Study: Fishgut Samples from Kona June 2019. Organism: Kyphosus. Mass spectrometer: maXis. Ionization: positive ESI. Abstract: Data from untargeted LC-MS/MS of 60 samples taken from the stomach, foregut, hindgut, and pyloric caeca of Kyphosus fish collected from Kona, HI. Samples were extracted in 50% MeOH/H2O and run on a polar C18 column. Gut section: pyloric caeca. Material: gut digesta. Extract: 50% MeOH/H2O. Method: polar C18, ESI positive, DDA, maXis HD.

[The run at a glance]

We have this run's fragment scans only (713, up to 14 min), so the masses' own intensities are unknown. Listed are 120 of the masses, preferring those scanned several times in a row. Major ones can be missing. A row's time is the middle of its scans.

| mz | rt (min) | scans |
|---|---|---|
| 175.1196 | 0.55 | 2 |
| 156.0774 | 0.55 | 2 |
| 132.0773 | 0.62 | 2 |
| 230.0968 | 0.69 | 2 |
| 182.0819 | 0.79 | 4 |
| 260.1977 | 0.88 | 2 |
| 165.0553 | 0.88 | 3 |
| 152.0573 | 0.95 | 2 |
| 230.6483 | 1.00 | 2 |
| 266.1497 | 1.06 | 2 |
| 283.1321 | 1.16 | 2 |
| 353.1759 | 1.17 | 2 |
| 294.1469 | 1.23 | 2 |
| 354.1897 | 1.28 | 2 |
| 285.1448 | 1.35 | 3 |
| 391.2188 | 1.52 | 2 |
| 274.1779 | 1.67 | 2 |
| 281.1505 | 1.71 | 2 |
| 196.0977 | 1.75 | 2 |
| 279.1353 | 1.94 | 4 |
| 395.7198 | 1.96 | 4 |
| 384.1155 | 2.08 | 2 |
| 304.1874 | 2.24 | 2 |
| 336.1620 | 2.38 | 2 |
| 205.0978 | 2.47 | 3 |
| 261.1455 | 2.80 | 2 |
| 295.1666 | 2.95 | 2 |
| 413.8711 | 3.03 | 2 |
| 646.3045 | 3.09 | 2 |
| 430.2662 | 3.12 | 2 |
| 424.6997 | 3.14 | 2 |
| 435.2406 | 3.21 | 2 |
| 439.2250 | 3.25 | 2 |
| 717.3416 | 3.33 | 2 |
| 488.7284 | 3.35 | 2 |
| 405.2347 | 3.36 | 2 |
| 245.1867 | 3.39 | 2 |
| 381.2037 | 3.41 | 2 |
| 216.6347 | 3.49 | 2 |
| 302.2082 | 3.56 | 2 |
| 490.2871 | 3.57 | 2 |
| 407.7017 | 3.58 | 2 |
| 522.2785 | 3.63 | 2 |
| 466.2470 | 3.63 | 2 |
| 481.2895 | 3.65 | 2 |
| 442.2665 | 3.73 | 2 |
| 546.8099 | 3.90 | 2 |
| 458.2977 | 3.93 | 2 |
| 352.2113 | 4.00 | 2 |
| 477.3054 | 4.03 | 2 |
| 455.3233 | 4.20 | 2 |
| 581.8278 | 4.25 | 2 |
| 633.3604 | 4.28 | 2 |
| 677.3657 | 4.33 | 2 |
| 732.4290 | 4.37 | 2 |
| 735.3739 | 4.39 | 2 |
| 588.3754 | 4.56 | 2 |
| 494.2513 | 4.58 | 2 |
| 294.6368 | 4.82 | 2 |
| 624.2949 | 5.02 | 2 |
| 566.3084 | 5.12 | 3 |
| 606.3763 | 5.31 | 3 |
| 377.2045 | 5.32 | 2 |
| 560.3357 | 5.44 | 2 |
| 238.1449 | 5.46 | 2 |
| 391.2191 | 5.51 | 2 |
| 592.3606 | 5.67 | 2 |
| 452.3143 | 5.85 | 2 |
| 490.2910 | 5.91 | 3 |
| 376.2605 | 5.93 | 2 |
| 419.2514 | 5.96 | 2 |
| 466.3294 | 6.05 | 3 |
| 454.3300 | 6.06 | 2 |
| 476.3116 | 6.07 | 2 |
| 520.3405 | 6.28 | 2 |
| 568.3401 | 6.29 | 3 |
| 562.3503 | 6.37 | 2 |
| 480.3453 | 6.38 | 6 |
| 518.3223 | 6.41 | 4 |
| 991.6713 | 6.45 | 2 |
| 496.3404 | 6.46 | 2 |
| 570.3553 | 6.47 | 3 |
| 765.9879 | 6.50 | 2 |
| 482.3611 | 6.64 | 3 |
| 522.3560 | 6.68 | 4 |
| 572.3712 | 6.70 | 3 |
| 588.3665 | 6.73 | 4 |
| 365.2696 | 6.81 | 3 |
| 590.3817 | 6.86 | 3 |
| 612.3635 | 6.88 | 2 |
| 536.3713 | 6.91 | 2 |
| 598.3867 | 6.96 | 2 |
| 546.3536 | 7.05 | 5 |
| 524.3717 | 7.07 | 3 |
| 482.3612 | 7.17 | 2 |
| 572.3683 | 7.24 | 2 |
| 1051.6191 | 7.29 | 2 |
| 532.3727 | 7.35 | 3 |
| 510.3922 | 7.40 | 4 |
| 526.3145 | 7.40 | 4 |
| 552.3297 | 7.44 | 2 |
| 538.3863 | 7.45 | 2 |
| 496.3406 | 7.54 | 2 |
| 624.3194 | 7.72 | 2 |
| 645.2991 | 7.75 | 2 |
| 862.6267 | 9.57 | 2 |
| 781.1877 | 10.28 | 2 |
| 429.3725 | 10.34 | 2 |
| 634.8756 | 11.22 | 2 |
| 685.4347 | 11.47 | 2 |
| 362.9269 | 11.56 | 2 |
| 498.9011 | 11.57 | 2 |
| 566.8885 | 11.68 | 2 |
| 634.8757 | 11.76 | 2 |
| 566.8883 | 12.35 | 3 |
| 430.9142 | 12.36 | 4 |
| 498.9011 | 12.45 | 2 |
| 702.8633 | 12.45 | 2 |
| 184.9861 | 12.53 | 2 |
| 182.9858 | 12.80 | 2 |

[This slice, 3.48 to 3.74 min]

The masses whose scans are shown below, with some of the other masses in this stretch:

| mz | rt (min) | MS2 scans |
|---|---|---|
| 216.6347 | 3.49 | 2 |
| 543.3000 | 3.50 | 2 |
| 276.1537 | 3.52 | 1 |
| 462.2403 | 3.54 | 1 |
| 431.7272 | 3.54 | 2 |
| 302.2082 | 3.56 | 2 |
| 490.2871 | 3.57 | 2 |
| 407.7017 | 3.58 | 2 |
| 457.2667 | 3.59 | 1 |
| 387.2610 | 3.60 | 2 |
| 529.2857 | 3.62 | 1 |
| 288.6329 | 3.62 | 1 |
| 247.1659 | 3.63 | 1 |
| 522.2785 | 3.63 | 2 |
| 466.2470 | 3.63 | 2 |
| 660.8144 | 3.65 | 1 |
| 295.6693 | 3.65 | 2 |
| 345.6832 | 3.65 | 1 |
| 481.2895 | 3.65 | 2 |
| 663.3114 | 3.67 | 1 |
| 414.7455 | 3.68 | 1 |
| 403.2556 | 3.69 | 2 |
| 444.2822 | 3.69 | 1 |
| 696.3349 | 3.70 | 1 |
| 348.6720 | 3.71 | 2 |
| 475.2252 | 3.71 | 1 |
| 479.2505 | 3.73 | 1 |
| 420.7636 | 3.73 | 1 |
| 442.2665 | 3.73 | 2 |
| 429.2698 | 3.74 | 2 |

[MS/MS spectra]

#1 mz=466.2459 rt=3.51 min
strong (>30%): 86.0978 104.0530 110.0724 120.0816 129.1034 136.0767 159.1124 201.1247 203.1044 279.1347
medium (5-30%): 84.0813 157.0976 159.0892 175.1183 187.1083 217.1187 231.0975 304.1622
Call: Fragments with one fitting formula: 136.0767 C8H10NO+, 84.0813 C5H10N+.

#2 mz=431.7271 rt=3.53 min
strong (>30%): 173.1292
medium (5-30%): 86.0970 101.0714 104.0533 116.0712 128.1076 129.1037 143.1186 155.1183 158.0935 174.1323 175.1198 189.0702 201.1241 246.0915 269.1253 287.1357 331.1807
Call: Fragments with one fitting formula: 143.1186 C7H15N2O+, 128.1076 C7H14NO+, 116.0712 C5H10NO2+, 101.0714 C4H9N2O+, 86.0970 C5H12N+.

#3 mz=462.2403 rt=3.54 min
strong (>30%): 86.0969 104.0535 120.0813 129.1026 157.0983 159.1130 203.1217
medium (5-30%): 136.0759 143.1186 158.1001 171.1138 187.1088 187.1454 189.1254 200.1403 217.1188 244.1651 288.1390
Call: Fragments with one fitting formula: 143.1186 C7H15N2O+, 86.0969 C5H12N+.

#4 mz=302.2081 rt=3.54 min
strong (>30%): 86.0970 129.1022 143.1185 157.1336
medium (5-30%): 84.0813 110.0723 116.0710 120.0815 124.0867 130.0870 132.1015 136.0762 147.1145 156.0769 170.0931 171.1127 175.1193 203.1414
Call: Likely formula C14H27N3O4 ([M+H]+, ion C14H28N3O4+).
Assigned peaks:
  84.0813 = C5H10N+
  86.0970 = C5H12N+
  110.0723 = C5H8N3+
  116.0710 = C5H10NO2+
  124.0867 = C6H10N3+
  130.0870 = C6H12NO2+
  132.1015 = C6H14NO2+
  136.0762 = C8H10NO+
  143.1185 = C7H15N2O+
  156.0769 = C6H10N3O2+
  157.1336 = C8H17N2O+
  170.0931 = C7H12N3O2+
  171.1127 = C8H15N2O2+
  203.1414 = C12H17N3+•

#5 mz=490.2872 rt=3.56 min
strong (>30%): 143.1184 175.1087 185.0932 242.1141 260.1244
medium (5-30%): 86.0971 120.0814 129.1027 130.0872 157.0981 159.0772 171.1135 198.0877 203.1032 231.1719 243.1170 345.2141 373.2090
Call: Likely formula C21H39N5O8 ([M+H]+, ion C21H40N5O8+).
Assigned peaks:
  86.0971 = C5H12N+
  130.0872 = C6H12NO2+
  143.1184 = C7H15N2O+
  157.0981 = C7H13N2O2+
  159.0772 = C6H11N2O3+
  171.1135 = C8H15N2O2+
  175.1087 = C7H15N2O3+
  185.0932 = C8H13N2O3+
  198.0877 = C8H12N3O3+
  203.1032 = C8H15N2O4+
  231.1719 = C11H23N2O3+
  242.1141 = C10H16N3O4+
  260.1244 = C10H18N3O5+
  345.2141 = C15H29N4O5+
  373.2090 = C16H29N4O6+

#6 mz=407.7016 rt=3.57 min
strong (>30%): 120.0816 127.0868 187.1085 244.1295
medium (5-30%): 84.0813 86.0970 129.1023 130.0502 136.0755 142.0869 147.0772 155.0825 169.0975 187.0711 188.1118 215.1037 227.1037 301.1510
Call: Fragments with one fitting formula: 147.0772 C5H11N2O3+, 142.0869 C7H12NO2+, 130.0502 C5H8NO3+, 86.0970 C5H12N+, 84.0813 C5H10N+.

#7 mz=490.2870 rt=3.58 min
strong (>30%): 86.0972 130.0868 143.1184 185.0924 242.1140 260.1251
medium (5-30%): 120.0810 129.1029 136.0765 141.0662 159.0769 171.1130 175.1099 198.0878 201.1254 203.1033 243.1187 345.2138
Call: Likely formula C21H39N5O8 ([M+H]+, ion C21H40N5O8+).
Assigned peaks:
  86.0972 = C5H12N+
  130.0868 = C6H12NO2+
  136.0765 = C8H10NO+
  141.0662 = C6H9N2O2+
  143.1184 = C7H15N2O+
  159.0769 = C6H11N2O3+
  171.1130 = C8H15N2O2+
  185.0924 = C8H13N2O3+
  198.0878 = C8H12N3O3+
  203.1033 = C8H15N2O4+
  242.1140 = C10H16N3O4+
  260.1251 = C10H18N3O5+
  345.2138 = C15H29N4O5+

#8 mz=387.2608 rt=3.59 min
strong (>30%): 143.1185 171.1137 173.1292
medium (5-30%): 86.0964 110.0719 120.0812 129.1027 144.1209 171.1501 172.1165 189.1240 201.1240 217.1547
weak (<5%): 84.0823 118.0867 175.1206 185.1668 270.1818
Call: Likely formula C18H34N4O5 ([M+H]+, ion C18H35N4O5+).
Structure candidates for C18H34N4O5 [M+H]+, most likely first:
  CC(N)C(=O)NC(C(=O)NC(C(=O)NC(C(=O)O)C(C)C)C(C)C)C(C)C (in silico): 0.04
  CCC(C)C(NC(=O)CN)C(=O)NC(C(=O)NC(C(=O)O)C(C)C)C(C)C (in silico): 0.03
  CC(C)CC(NC(=O)CN)C(=O)NC(C(=O)NC(C(=O)O)C(C)C)C(C)C (in silico): 0.03
  other: 0.90
Assigned peaks:
  86.0964 = C5H12N+
  110.0719 = C5H8N3+
  143.1185 = C7H15N2O+
  171.1137 = C8H15N2O2+
  171.1501 = C9H19N2O+
  173.1292 = C8H17N2O2+
  189.1240 = C8H17N2O3+
  201.1240 = C9H17N2O3+
  217.1547 = C10H21N2O3+

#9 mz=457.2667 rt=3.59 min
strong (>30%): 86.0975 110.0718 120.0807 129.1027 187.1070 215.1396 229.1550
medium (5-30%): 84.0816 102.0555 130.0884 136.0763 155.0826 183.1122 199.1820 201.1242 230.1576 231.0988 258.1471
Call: Ion formula probably C21H37N4O7+.
Assigned peaks:
  84.0816 = C5H10N+
  86.0975 = C5H12N+
  102.0555 = C4H8NO2+
  110.0718 = C5H8N3+
  136.0763 = C8H10NO+
  155.0826 = C7H11N2O2+
  199.1820 = C11H23N2O+
  201.1242 = C9H17N2O3+
  215.1396 = C10H19N2O3+
  229.1550 = C11H21N2O3+
  231.0988 = C9H15N2O5+

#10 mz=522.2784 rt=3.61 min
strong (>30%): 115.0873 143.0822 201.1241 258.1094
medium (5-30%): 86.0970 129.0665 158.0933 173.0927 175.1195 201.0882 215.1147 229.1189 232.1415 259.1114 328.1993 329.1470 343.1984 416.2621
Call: Fragments with one fitting formula: 173.0927 C7H13N2O3+, 143.0822 C6H11N2O2+, 129.0665 C5H9N2O2+, 115.0873 C5H11N2O+, 86.0970 C5H12N+. Tentative formulas, best first: C21H40N5O10+, score 0.10.

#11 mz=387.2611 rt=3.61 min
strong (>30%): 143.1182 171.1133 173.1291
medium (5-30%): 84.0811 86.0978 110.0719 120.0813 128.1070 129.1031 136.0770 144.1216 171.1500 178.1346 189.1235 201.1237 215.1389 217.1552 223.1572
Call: Likely formula C18H34N4O5 ([M+H]+, ion C18H35N4O5+).
Structure candidates for C18H34N4O5 [M+H]+, most likely first:
  CC(N)C(=O)NC(C(=O)NC(C(=O)NC(C(=O)O)C(C)C)C(C)C)C(C)C (in silico): 0.04
  CCC(C)C(NC(=O)CN)C(=O)NC(C(=O)NC(C(=O)O)C(C)C)C(C)C (in silico): 0.03
  CC(C)CC(NC(=O)CN)C(=O)NC(C(=O)NC(C(=O)O)C(C)C)C(C)C (in silico): 0.03
  other: 0.90
Assigned peaks:
  84.0811 = C5H10N+
  110.0719 = C5H8N3+
  128.1070 = C7H14NO+
  136.0770 = C8H10NO+
  143.1182 = C7H15N2O+
  171.1133 = C8H15N2O2+
  171.1500 = C9H19N2O+
  173.1291 = C8H17N2O2+
  178.1346 = C10H16N3+
  189.1235 = C8H17N2O3+
  201.1237 = C9H17N2O3+
  215.1389 = C10H19N2O3+
  217.1552 = C10H21N2O3+
  223.1572 = C11H19N4O+

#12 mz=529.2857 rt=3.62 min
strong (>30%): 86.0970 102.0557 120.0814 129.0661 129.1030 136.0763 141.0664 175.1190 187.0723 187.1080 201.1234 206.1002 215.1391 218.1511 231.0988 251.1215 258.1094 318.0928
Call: Fragments with one fitting formula: 141.0664 C6H9N2O2+, 129.0661 C5H9N2O2+, 102.0557 C4H8NO2+, 86.0970 C5H12N+.

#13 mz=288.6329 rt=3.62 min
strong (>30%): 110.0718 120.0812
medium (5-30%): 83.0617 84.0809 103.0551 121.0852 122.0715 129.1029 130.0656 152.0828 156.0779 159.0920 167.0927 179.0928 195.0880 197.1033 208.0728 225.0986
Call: Fragments with one fitting formula: 84.0809 C5H10N+.

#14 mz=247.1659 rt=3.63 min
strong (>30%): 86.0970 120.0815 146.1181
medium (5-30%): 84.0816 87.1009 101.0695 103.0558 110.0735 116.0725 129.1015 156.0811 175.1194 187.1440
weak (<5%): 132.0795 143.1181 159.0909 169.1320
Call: Likely formula C11H22N2O4 ([M+H]+, ion C11H23N2O4+). Likely class: Carboxylic acids and derivatives.
Assigned peaks:
  84.0816 = C5H10N+
  86.0970 = C5H12N+
  143.1181 = C7H15N2O+
  146.1181 = C7H16NO2+
  187.1440 = C9H19N2O2+ (C2H4O2 lost)

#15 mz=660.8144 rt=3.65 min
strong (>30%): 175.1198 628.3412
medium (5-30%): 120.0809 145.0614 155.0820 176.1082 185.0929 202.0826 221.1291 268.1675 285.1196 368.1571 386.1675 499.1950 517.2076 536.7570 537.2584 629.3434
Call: Fragments with one fitting formula: 145.0614 C5H9N2O3+.

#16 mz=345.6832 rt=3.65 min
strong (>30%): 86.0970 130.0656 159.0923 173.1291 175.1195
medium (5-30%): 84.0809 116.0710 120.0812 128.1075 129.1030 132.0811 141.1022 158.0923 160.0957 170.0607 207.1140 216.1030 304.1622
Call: Fragments with one fitting formula: 132.0811 C9H10N+, 130.0656 C9H8N+, 116.0710 C5H10NO2+, 86.0970 C5H12N+, 84.0809 C5H10N+.

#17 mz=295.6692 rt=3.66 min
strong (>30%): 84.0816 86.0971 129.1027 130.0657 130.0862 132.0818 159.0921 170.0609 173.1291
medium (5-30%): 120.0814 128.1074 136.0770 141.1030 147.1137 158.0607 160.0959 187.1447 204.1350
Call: Fragments with one fitting formula: 86.0971 C5H12N+, 84.0816 C5H10N+.

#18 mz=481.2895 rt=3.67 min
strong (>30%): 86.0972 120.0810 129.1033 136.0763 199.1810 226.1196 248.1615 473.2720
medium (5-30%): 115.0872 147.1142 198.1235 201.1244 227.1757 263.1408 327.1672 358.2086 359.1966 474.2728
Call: Fragments with one fitting formula: 136.0763 C8H10NO+, 115.0872 C5H11N2O+, 86.0972 C5H12N+.

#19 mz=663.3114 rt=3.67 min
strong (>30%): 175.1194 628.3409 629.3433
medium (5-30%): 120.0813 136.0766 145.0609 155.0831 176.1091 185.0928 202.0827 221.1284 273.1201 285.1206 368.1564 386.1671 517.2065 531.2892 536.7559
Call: Fragments with one fitting formula: 145.0609 C5H9N2O3+, 136.0766 C8H10NO+.

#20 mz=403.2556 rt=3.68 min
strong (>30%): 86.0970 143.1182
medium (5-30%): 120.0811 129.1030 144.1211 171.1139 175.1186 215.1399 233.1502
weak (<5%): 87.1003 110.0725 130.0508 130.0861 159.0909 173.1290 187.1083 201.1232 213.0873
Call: Likely formula C18H34N4O6 ([M+H]+, ion C18H35N4O6+).
Assigned peaks:
  86.0970 = C5H12N+
  130.0508 = C5H8NO3+
  143.1182 = C7H15N2O+
  171.1139 = C8H15N2O2+
  173.1290 = C8H17N2O2+
  201.1232 = C9H17N2O3+
  215.1399 = C10H19N2O3+
  233.1502 = C10H21N2O4+

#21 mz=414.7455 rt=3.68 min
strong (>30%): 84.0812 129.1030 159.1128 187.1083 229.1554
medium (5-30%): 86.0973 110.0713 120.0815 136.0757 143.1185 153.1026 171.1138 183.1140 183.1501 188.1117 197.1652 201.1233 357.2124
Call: Fragments with one fitting formula: 110.0713 C5H8N3+, 86.0973 C5H12N+, 84.0812 C5H10N+.

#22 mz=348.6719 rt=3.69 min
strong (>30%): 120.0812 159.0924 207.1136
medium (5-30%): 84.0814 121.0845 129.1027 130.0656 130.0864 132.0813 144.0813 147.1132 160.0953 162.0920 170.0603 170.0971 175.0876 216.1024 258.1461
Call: Fragments with one fitting formula: 147.1132 C6H15N2O2+, 144.0813 C10H10N+, 132.0813 C9H10N+, 130.0656 C9H8N+, 84.0814 C5H10N+.

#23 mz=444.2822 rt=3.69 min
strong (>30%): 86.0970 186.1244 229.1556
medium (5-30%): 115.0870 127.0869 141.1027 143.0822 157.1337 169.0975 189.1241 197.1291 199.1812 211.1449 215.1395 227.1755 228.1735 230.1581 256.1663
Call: Likely formula C20H37N5O6 ([M+H]+, ion C20H38N5O6+).
Assigned peaks:
  86.0970 = C5H12N+
  115.0870 = C5H11N2O+
  127.0869 = C6H11N2O+
  141.1027 = C7H13N2O+
  143.0822 = C6H11N2O2+
  157.1337 = C8H17N2O+
  169.0975 = C8H13N2O2+
  186.1244 = C8H16N3O2+
  189.1241 = C8H17N2O3+
  197.1291 = C10H17N2O2+
  199.1812 = C11H23N2O+
  211.1449 = C11H19N2O2+
  215.1395 = C10H19N2O3+
  227.1755 = C12H23N2O2+
  229.1556 = C11H21N2O3+
  256.1663 = C12H22N3O3+

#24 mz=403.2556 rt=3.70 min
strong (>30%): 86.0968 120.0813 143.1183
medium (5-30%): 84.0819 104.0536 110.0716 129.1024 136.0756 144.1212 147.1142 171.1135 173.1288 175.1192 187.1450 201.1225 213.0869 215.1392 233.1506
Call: Likely formula C18H34N4O6 ([M+H]+, ion C18H35N4O6+).
Assigned peaks:
  84.0819 = C5H10N+
  86.0968 = C5H12N+
  110.0716 = C5H8N3+
  136.0756 = C8H10NO+
  143.1183 = C7H15N2O+
  147.1142 = C6H15N2O2+
  171.1135 = C8H15N2O2+
  173.1288 = C8H17N2O2+
  175.1192 = C6H15N4O2+
  187.1450 = C9H19N2O2+
  213.0869 = C9H13N2O4+
  215.1392 = C10H19N2O3+
  233.1506 = C10H21N2O4+

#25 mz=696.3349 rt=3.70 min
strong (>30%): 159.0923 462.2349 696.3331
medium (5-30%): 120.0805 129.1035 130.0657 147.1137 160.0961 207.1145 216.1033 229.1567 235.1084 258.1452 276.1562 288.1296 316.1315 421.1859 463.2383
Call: Fragments with one fitting formula: 159.0923 C10H11N2+, 130.0657 C9H8N+.

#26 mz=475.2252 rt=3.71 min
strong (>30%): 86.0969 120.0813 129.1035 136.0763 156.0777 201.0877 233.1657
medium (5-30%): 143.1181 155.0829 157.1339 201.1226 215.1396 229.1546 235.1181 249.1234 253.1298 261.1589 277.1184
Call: Fragments with one fitting formula: 86.0969 C5H12N+.

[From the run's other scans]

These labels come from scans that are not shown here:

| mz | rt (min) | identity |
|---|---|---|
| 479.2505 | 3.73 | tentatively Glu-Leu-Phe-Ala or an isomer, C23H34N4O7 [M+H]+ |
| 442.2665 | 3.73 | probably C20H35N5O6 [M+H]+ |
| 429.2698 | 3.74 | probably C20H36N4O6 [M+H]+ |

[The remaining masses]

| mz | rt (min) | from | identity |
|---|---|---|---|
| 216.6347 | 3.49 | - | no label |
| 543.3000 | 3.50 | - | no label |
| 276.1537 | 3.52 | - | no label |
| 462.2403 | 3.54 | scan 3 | no label |
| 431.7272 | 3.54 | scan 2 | no label |
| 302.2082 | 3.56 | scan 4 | probably C14H27N3O4 [M+H]+ |
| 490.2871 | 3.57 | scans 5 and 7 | probably C21H39N5O8 [M+H]+ |
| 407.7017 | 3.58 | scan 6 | no label |
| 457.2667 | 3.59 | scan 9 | tentatively C21H37N4O7+ |
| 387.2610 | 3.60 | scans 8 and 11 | probably C18H34N4O5 [M+H]+ |
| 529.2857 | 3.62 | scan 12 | no label |
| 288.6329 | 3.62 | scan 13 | no label |
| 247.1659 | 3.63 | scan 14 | probably C11H22N2O4 [M+H]+ |
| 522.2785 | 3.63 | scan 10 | no label |
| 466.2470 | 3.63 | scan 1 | no label |
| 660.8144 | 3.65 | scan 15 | no label |
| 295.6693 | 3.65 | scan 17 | no label |
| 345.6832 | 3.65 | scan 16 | no label |
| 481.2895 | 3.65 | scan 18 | no label |
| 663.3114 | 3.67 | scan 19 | no label |
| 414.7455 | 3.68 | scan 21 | no label |
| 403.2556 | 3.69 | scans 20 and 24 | probably C18H34N4O6 [M+H]+ |
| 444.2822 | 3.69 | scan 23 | probably C20H37N5O6 [M+H]+ |
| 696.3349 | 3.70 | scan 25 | no label |
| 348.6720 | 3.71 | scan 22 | no label |
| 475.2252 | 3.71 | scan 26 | no label |
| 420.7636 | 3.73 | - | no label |